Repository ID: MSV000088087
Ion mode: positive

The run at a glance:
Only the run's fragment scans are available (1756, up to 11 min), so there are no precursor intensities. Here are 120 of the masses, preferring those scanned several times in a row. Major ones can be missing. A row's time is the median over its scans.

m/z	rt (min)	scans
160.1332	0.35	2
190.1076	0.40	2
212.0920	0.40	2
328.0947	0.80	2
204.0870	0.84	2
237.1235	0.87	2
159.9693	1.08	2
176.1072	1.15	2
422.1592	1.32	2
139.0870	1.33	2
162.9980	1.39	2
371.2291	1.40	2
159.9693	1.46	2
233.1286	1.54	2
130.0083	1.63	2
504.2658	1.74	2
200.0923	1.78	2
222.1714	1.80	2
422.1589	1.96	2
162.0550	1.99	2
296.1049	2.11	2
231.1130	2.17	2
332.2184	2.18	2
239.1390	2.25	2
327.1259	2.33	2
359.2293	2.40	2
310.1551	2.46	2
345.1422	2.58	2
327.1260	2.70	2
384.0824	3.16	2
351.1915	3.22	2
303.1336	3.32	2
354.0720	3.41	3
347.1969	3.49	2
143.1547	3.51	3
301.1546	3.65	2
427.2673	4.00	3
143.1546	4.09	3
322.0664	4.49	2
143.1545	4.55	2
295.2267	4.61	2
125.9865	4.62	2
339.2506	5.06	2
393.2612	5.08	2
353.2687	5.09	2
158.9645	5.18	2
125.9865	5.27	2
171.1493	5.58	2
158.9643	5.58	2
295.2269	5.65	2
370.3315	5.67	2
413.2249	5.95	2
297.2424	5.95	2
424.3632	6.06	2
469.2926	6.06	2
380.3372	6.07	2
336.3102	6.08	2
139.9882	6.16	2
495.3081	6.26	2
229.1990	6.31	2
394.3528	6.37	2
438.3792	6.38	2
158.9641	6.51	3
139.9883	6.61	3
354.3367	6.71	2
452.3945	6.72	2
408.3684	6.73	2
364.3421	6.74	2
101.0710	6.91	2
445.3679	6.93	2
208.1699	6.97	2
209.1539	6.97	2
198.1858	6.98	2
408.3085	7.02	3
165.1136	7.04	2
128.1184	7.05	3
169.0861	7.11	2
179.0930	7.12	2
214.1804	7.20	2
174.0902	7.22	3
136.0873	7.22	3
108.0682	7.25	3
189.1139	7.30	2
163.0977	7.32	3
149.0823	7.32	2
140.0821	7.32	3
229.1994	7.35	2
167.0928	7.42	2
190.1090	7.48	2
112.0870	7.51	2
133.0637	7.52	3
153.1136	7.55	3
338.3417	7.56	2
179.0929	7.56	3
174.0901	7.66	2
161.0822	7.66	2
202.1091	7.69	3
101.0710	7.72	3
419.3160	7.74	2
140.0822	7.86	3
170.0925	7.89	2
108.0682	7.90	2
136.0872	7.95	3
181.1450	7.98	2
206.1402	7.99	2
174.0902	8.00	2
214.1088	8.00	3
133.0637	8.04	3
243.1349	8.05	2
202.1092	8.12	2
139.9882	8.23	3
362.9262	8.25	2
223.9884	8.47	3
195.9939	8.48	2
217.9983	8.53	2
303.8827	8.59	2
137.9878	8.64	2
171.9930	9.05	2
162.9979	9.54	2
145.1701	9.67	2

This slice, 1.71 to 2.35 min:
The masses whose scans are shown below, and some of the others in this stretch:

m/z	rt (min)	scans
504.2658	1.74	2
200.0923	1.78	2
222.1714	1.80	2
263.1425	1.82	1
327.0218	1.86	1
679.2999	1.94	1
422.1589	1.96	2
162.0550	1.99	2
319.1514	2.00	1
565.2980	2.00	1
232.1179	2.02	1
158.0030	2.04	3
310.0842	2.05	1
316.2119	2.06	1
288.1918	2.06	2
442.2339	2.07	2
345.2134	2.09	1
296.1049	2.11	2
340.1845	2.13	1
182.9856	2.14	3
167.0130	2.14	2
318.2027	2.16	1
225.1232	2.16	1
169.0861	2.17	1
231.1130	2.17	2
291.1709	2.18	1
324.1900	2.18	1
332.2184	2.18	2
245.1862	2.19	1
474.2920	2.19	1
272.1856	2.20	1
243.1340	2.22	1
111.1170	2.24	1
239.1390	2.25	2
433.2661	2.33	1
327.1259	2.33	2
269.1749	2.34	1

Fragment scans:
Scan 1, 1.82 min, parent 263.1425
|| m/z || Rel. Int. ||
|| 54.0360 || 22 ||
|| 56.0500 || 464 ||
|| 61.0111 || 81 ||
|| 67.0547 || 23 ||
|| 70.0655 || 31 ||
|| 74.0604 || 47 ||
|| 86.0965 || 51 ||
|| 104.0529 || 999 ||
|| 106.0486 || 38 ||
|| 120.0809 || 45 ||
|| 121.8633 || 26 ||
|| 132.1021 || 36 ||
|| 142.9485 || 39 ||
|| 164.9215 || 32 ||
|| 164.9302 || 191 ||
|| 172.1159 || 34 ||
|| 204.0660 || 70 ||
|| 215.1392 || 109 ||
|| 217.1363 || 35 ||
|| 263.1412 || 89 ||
Ion C11H23N2O3S+, likely [M+H]+ of C11H22N2O3S; structure open. Class: Carboxylic acids and derivatives.
Fragment ions:
56.0500 C3H6N+
61.0111 C2H5S+
74.0604 C3H8NO+
86.0965 C5H12N+
104.0529 C4H10NS+
120.0809 C8H10N+
215.1392 C10H19N2O3+ (loss of CH4S)
263.1412 C11H23N2O3S+ precursor

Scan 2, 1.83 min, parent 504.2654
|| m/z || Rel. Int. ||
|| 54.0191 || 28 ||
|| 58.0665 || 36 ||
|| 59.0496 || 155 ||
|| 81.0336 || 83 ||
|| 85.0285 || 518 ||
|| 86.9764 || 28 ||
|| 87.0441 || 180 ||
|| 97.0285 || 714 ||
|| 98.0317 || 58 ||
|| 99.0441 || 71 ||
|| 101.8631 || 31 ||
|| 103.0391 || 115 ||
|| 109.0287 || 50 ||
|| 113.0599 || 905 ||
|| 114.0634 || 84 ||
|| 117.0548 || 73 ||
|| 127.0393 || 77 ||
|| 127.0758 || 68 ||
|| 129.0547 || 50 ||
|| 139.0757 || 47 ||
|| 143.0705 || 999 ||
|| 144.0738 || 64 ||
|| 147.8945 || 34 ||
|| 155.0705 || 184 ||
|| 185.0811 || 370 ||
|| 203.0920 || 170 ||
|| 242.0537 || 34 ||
Ion C20H42NO13+, likely [M+NH4]+ of C20H38O13; structure open.
Fragment ions:
59.0496 C3H7O+
81.0336 C5H5O+
85.0285 C4H5O2+
87.0441 C4H7O2+
97.0285 C5H5O2+
99.0441 C5H7O2+
103.0391 C4H7O3+
109.0287 C6H5O2+
113.0599 C6H9O2+
117.0548 C5H9O3+
127.0393 C6H7O3+
127.0758 C7H11O2+
129.0547 C6H9O3+
139.0757 C8H11O2+
143.0705 C7H11O3+
155.0705 C8H11O3+
185.0811 C9H13O4+
203.0920 C9H15O5+

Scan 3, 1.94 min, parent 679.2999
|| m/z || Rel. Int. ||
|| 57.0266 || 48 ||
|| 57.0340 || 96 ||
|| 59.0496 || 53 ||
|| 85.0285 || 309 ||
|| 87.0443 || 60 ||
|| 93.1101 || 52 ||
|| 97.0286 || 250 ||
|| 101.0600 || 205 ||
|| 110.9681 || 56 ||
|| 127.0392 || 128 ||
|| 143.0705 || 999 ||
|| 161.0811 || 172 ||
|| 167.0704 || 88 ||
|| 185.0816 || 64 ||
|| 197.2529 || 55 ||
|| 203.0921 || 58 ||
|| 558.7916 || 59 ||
By mass alone: 167.0704 C9H11O3+, 161.0811 C7H13O4+, 143.0705 C7H11O3+, 127.0392 C6H7O3+, 101.0600 C5H9O2+, 97.0286 C5H5O2+, 87.0443 C4H7O2+, 85.0285 C4H5O2+, 59.0496 C3H7O+, 57.0340 C3H5O+. Ranked ion formulas (unconfirmed): C25H52NaO19+ 0.28.

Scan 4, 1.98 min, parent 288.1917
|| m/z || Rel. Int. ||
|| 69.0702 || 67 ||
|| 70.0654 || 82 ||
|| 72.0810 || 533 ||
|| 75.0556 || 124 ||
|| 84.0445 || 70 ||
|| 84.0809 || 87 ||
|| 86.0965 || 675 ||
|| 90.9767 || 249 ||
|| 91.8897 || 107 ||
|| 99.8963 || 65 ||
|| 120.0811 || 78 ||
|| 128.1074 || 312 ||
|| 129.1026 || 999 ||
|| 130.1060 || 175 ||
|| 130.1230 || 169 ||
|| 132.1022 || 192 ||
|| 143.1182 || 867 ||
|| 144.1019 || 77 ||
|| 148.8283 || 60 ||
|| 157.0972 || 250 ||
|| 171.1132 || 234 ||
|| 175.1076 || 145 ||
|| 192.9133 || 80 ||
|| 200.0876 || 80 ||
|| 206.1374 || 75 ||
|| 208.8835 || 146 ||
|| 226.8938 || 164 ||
Ion C13H26N3O4+, likely [M+H]+ of C13H25N3O4; structure open.
Fragment ions:
69.0702 C5H9+
70.0654 C4H8N+
72.0810 C4H10N+
75.0556 C2H7N2O+
84.0445 C4H6NO+
84.0809 C5H10N+
86.0965 C5H12N+
120.0811 C8H10N+
128.1074 C7H14NO+
129.1026 C6H13N2O+
130.1230 C7H16NO+
132.1022 C6H14NO2+
143.1182 C7H15N2O+
144.1019 C7H14NO2+
157.0972 C7H13N2O2+
171.1132 C8H15N2O2+
175.1076 C7H15N2O3+
Possible structures for C13H25N3O4 [M+H]+ (probability):
Gly-Ile-Val, CCC(C)C(NC(=O)CN)C(=O)NC(C(=O)O)C(C)C (7%)
Gly-Val-Ile, CCC(C)C(NC(=O)C(NC(=O)CN)C(C)C)C(=O)O (6%)
not listed (87%)

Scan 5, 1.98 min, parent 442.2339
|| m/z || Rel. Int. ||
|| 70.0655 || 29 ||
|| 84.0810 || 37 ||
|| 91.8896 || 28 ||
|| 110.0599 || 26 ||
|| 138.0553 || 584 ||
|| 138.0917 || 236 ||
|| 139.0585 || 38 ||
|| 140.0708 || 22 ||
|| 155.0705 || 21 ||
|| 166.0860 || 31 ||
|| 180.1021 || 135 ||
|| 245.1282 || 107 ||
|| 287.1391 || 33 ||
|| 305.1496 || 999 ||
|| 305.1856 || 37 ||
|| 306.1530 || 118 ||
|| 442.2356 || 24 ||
Ion formula probably C24H32N3O5+.
Fragment ions:
138.0553 C7H8NO2+
138.0917 C8H12NO+
180.1021 C10H14NO2+
245.1282 C14H17N2O2+
305.1496 C16H21N2O4+
442.2356 C24H32N3O5+ precursor

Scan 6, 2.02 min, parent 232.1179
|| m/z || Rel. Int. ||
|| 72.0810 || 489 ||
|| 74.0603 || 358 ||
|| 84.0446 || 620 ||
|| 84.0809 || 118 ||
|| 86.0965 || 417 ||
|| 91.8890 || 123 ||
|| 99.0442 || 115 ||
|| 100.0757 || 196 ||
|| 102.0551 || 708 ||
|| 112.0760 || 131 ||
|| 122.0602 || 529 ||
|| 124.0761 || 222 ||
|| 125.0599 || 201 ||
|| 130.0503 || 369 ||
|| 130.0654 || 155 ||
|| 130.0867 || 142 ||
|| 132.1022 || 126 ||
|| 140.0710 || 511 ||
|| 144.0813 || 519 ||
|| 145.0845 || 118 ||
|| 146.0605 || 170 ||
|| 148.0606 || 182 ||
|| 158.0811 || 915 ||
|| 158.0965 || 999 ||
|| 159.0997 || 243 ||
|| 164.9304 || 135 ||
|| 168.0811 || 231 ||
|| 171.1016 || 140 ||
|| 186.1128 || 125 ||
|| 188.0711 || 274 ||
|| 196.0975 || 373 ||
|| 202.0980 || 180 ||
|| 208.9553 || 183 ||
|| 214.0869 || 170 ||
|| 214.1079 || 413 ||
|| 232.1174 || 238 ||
Ion C10H18NO5+, likely [M+H]+ of C10H17NO5; structure open.
Fragment ions:
72.0810 C4H10N+
74.0603 C3H8NO+
84.0446 C4H6NO+
84.0809 C5H10N+
86.0965 C5H12N+
99.0442 C5H7O2+
100.0757 C5H10NO+
102.0551 C4H8NO2+
112.0760 C6H10NO+
122.0602 C7H8NO+
124.0761 C7H10NO+
125.0599 C7H9O2+
130.0503 C5H8NO3+
130.0654 C9H8N+
130.0867 C6H12NO2+
132.1022 C6H14NO2+
140.0710 C7H10NO2+ (loss of C3H8O3)
146.0605 C9H8NO+
148.0606 C5H10NO4+ (loss of C5H8O)
158.0811 C7H12NO3+ (loss of C3H6O2)
171.1016 C9H15O3+ (loss of CH3NO2)
186.1128 C9H16NO3+ (loss of CH2O2)
196.0975 C10H14NO3+ (loss of 2 H2O)
214.1079 C10H16NO4+ (loss of H2O)
232.1174 C10H18NO5+ precursor
Possible structures for C10H17NO5 [M+H]+ (probability):
CC(C)CC(=O)NC(CCC(=O)O)C(=O)O (7%)
2-(2-methylbutanoylamino)pentanedioic acid, CCC(C)C(=O)NC(CCC(=O)O)C(=O)O (4%)
not listed (89%)

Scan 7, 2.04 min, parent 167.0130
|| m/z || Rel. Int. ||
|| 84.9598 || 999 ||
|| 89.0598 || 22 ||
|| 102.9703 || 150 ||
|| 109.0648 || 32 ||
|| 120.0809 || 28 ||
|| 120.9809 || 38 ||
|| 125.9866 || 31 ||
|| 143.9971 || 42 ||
Likely inorganic or metal-containing ion.

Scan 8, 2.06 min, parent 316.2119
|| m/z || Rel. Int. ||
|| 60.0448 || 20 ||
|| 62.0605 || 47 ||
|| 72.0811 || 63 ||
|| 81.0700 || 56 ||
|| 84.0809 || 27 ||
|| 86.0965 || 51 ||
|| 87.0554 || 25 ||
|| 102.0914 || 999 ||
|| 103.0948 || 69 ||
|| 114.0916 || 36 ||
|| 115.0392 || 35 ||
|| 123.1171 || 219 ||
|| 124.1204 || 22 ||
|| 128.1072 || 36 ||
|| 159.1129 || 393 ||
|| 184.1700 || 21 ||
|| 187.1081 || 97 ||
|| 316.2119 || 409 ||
Ion C16H30NO5+, likely [M+H]+ of C16H29NO5; structure open. This scan alone may not settle the call.
Fragment ions:
62.0605 C2H8NO+
72.0811 C4H10N+
81.0700 C6H9+
86.0965 C5H12N+
102.0914 C5H12NO+
123.1171 C9H15+
316.2119 C16H30NO5+ precursor
Possible structures for C16H29NO5 [M+H]+ (probability):
COC(=O)CCC(=O)OCCN1C(C)(C)CC(O)CC1(C)C (9%)
CC1(C)CC(OC(=O)CCCC(=O)O)CC(C)(C)N1CCO (in silico) (3%)
not listed (88%)

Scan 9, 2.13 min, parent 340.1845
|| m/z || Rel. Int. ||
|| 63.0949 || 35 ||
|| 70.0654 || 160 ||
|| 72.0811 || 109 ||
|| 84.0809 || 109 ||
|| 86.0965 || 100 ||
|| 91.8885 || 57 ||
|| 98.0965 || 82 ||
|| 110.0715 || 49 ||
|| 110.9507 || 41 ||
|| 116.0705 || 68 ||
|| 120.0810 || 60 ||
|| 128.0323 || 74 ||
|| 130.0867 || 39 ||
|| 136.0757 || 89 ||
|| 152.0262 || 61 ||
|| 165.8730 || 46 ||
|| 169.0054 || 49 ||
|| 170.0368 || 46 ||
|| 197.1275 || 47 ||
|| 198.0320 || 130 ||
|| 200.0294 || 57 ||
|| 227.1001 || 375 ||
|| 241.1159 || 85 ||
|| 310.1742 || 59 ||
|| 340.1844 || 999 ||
Ion C14H27N3NaO5+, likely [M+Na]+ of C14H27N3O5; structure open. This scan alone may not settle the call.
Fragment ions:
70.0654 C4H8N+
72.0811 C4H10N+
84.0809 C5H10N+
86.0965 C5H12N+
98.0965 C6H12N+
110.0715 C5H8N3+
116.0705 C5H10NO2+
120.0810 C8H10N+
128.0323 C3H7NNaO3+
130.0867 C6H12NO2+
136.0757 C8H10NO+
170.0368 C11H6O2+•
227.1001 C8H16N2NaO4+
241.1159 C9H18N2NaO4+ (loss of C5H9NO)
310.1742 C13H25N3NaO4+ (loss of CH2O)
340.1844 C14H27N3NaO5+ precursor

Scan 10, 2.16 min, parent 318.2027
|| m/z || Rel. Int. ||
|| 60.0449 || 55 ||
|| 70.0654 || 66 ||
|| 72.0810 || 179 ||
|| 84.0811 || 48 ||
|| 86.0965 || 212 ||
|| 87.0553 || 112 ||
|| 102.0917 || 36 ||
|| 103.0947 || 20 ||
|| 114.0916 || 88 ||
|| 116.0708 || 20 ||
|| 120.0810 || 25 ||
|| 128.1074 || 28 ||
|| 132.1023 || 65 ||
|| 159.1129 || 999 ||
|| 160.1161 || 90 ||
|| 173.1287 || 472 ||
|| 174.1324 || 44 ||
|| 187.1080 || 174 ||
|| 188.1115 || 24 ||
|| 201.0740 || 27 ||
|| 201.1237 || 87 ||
Appears at about the same time as scan 9, and together they fit one molecule, C14H27N3O5, as [M+Na]+ there and [M+H]+ here. So this ion is probably C14H28N3O5+.
Fragment ions:
60.0449 C2H6NO+
70.0654 C4H8N+
72.0810 C4H10N+
84.0811 C5H10N+
86.0965 C5H12N+
87.0553 C3H7N2O+
114.0916 C6H12NO+
132.1023 C6H14NO2+
159.1129 C7H15N2O2+
173.1287 C8H17N2O2+
187.1080 C8H15N2O3+
201.1237 C9H17N2O3+
Possible structures for C14H27N3O5 [M+H]+ (probability):
Ser-Val-Ile, CCC(C)C(NC(=O)C(NC(=O)C(N)CO)C(C)C)C(=O)O (20%)
Ser-Val-Leu, CC(C)CC(NC(=O)C(NC(=O)C(N)CO)C(C)C)C(=O)O (15%)
Ser-Leu-Val, CC(C)CC(NC(=O)C(N)CO)C(=O)NC(C(=O)O)C(C)C (7%)
not listed (58%)

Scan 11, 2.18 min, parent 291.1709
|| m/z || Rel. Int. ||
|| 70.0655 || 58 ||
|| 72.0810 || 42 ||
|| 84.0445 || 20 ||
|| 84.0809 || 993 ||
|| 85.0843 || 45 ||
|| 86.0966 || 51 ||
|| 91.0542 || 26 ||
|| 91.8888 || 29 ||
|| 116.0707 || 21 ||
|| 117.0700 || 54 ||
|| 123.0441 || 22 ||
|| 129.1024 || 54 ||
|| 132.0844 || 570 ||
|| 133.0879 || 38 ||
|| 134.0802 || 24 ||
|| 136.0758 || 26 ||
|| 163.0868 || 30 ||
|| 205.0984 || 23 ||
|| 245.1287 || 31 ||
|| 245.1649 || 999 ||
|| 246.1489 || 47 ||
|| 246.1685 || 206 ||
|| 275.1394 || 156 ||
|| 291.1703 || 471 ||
Ion C16H23N2O3+, likely [M+H]+ of C16H22N2O3; structure open.
Fragment ions:
70.0655 C4H8N+
72.0810 C4H10N+
84.0809 C5H10N+
86.0966 C5H12N+
117.0700 C9H9+
129.1024 C6H13N2O+
245.1649 C15H21N2O+ (loss of CH2O2)
246.1489 C15H20NO2+ (loss of CH3NO)
275.1394 C15H19N2O3+ (loss of CH4)
291.1703 C16H23N2O3+ precursor
Possible structures for C16H22N2O3 [M+H]+ (probability):
O=C(O)C(CCc1ccccc1)NC1CCCCNC1=O (in silico) (15%)
not listed (85%)

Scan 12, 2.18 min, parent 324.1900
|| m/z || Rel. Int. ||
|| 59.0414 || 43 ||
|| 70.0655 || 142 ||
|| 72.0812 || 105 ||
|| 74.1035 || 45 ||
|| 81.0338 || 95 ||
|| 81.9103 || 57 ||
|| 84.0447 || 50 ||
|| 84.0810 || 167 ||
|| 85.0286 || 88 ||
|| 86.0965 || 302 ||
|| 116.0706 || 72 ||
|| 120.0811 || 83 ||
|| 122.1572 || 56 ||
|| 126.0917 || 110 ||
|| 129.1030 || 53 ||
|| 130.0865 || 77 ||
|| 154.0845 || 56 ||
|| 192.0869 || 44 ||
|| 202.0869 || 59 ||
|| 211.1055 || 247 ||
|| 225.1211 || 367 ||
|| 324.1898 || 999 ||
Ion C14H27N3NaO4+, likely [M+Na]+ of C14H27N3O4; structure open.
Fragment ions:
70.0655 C4H8N+
72.0812 C4H10N+
81.0338 C5H5O+
84.0447 C4H6NO+
84.0810 C5H10N+
85.0286 C4H5O2+
86.0965 C5H12N+
116.0706 C5H10NO2+
120.0811 C8H10N+
126.0917 C7H12NO+
129.1030 C6H13N2O+
130.0865 C6H12NO2+
154.0845 C6H13NNaO2+
211.1055 C8H16N2NaO3+
225.1211 C9H18N2NaO3+ (loss of C5H9NO)
324.1898 C14H27N3NaO4+ precursor

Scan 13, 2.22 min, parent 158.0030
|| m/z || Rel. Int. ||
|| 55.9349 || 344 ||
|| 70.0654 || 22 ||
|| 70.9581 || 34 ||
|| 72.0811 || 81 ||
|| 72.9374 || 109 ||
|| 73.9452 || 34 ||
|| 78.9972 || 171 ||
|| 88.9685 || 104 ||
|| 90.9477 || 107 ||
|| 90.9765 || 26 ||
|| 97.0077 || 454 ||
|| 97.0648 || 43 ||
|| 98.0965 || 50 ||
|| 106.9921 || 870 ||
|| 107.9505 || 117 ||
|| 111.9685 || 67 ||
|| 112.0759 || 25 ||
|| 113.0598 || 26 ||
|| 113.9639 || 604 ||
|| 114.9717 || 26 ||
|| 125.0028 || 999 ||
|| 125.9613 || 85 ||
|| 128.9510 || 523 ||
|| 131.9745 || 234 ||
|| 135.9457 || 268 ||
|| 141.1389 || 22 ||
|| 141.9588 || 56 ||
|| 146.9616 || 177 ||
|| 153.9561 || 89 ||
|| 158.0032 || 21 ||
Likely iron adduct ion: FeC5H10O2+. This scan alone may not settle the call.

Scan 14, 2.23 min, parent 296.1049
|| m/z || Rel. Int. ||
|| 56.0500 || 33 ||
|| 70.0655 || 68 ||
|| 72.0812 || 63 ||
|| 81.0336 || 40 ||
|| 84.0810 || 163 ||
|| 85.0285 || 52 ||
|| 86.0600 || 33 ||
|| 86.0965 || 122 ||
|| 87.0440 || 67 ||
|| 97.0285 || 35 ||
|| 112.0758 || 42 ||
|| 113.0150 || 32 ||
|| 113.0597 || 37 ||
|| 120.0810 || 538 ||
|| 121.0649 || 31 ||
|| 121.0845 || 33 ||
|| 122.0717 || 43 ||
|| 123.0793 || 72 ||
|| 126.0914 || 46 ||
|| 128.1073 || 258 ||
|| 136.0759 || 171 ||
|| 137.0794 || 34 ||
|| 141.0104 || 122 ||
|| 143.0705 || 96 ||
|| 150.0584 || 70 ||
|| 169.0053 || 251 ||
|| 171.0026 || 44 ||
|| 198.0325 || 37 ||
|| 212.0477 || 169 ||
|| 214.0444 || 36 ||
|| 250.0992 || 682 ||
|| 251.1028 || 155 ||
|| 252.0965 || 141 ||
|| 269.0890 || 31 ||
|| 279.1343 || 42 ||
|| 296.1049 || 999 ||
Ion C15H19ClNO3+, likely [M+H]+ of C15H18ClNO3; structure open. Class: Carboxylic acids and derivatives.
Fragment ions:
56.0500 C3H6N+
70.0655 C4H8N+
72.0812 C4H10N+
81.0336 C5H5O+
84.0810 C5H10N+
85.0285 C4H5O2+
86.0600 C4H8NO+
86.0965 C5H12N+
87.0440 C4H7O2+
97.0285 C5H5O2+
112.0758 C6H10NO+
113.0150 C6H6Cl+
113.0597 C6H9O2+
120.0810 C8H10N+
121.0649 C8H9O+
126.0914 C7H12NO+
128.1073 C7H14NO+
136.0759 C8H10NO+
141.0104 C7H6ClO+
143.0705 C7H11O3+
169.0053 C8H6ClO2+
198.0325 C9H9ClNO2+ (loss of C6H10O)
212.0477 C10H11ClNO2+ (loss of C5H8O)
250.0992 C14H17ClNO+ (loss of CH2O2)
296.1049 C15H19ClNO3+ precursor

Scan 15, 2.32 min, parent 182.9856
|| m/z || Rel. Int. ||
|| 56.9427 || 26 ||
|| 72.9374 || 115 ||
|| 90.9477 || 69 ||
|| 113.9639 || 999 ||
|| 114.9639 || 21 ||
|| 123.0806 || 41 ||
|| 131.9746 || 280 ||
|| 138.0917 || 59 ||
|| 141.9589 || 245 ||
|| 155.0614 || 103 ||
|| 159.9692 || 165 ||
Likely inorganic or metal-containing ion.

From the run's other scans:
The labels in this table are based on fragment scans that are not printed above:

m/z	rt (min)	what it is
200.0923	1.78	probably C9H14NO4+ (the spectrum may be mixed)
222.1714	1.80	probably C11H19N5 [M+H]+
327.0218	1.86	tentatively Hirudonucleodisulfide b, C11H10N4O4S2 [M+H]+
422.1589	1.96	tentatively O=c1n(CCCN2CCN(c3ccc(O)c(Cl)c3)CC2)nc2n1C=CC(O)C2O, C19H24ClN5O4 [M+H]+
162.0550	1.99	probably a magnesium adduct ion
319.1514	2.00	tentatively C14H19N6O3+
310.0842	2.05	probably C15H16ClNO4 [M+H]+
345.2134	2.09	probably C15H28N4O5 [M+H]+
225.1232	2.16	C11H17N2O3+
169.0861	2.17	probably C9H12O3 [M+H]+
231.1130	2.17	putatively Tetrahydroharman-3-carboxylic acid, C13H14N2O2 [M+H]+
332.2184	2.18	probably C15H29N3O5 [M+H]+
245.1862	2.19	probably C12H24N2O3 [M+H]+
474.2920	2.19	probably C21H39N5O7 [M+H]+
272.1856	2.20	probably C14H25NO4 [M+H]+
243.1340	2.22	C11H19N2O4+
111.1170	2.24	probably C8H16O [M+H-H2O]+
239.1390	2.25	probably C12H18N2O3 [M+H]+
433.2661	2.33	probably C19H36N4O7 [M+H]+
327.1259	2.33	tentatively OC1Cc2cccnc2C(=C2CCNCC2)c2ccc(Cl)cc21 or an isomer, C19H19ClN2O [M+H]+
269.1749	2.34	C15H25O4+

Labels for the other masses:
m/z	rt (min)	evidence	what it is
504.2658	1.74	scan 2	probably C20H38O13 [M+NH4]+
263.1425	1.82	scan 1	probably C11H22N2O3S [M+H]+
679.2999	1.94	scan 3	no label
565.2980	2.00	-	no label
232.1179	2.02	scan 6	probably C10H17NO5 [M+H]+
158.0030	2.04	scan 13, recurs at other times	probably an iron adduct ion (perhaps background, or a peak's tail)
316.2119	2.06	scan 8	probably C16H29NO5 [M+H]+
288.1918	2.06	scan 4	probably C13H25N3O4 [M+H]+
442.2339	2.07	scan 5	tentatively C24H32N3O5+
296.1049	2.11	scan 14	probably C15H18ClNO3 [M+H]+
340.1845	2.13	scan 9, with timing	probably [M+Na]+ of the molecule that gives 318.2027 (C14H27N3O5)
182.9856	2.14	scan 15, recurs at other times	probably an inorganic or metal-containing ion (perhaps background, or a peak's tail)
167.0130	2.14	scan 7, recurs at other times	probably an inorganic or metal-containing ion (perhaps background, or a peak's tail)
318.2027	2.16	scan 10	probably C14H27N3O5 [M+H]+
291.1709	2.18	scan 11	probably C16H22N2O3 [M+H]+
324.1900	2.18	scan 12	probably C14H27N3O4 [M+Na]+

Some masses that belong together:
- At 2.16 min, 2 masses probably come from one molecule, C14H27N3O5: 318.2027 [M+H]+ and 340.1845 [M+Na]+.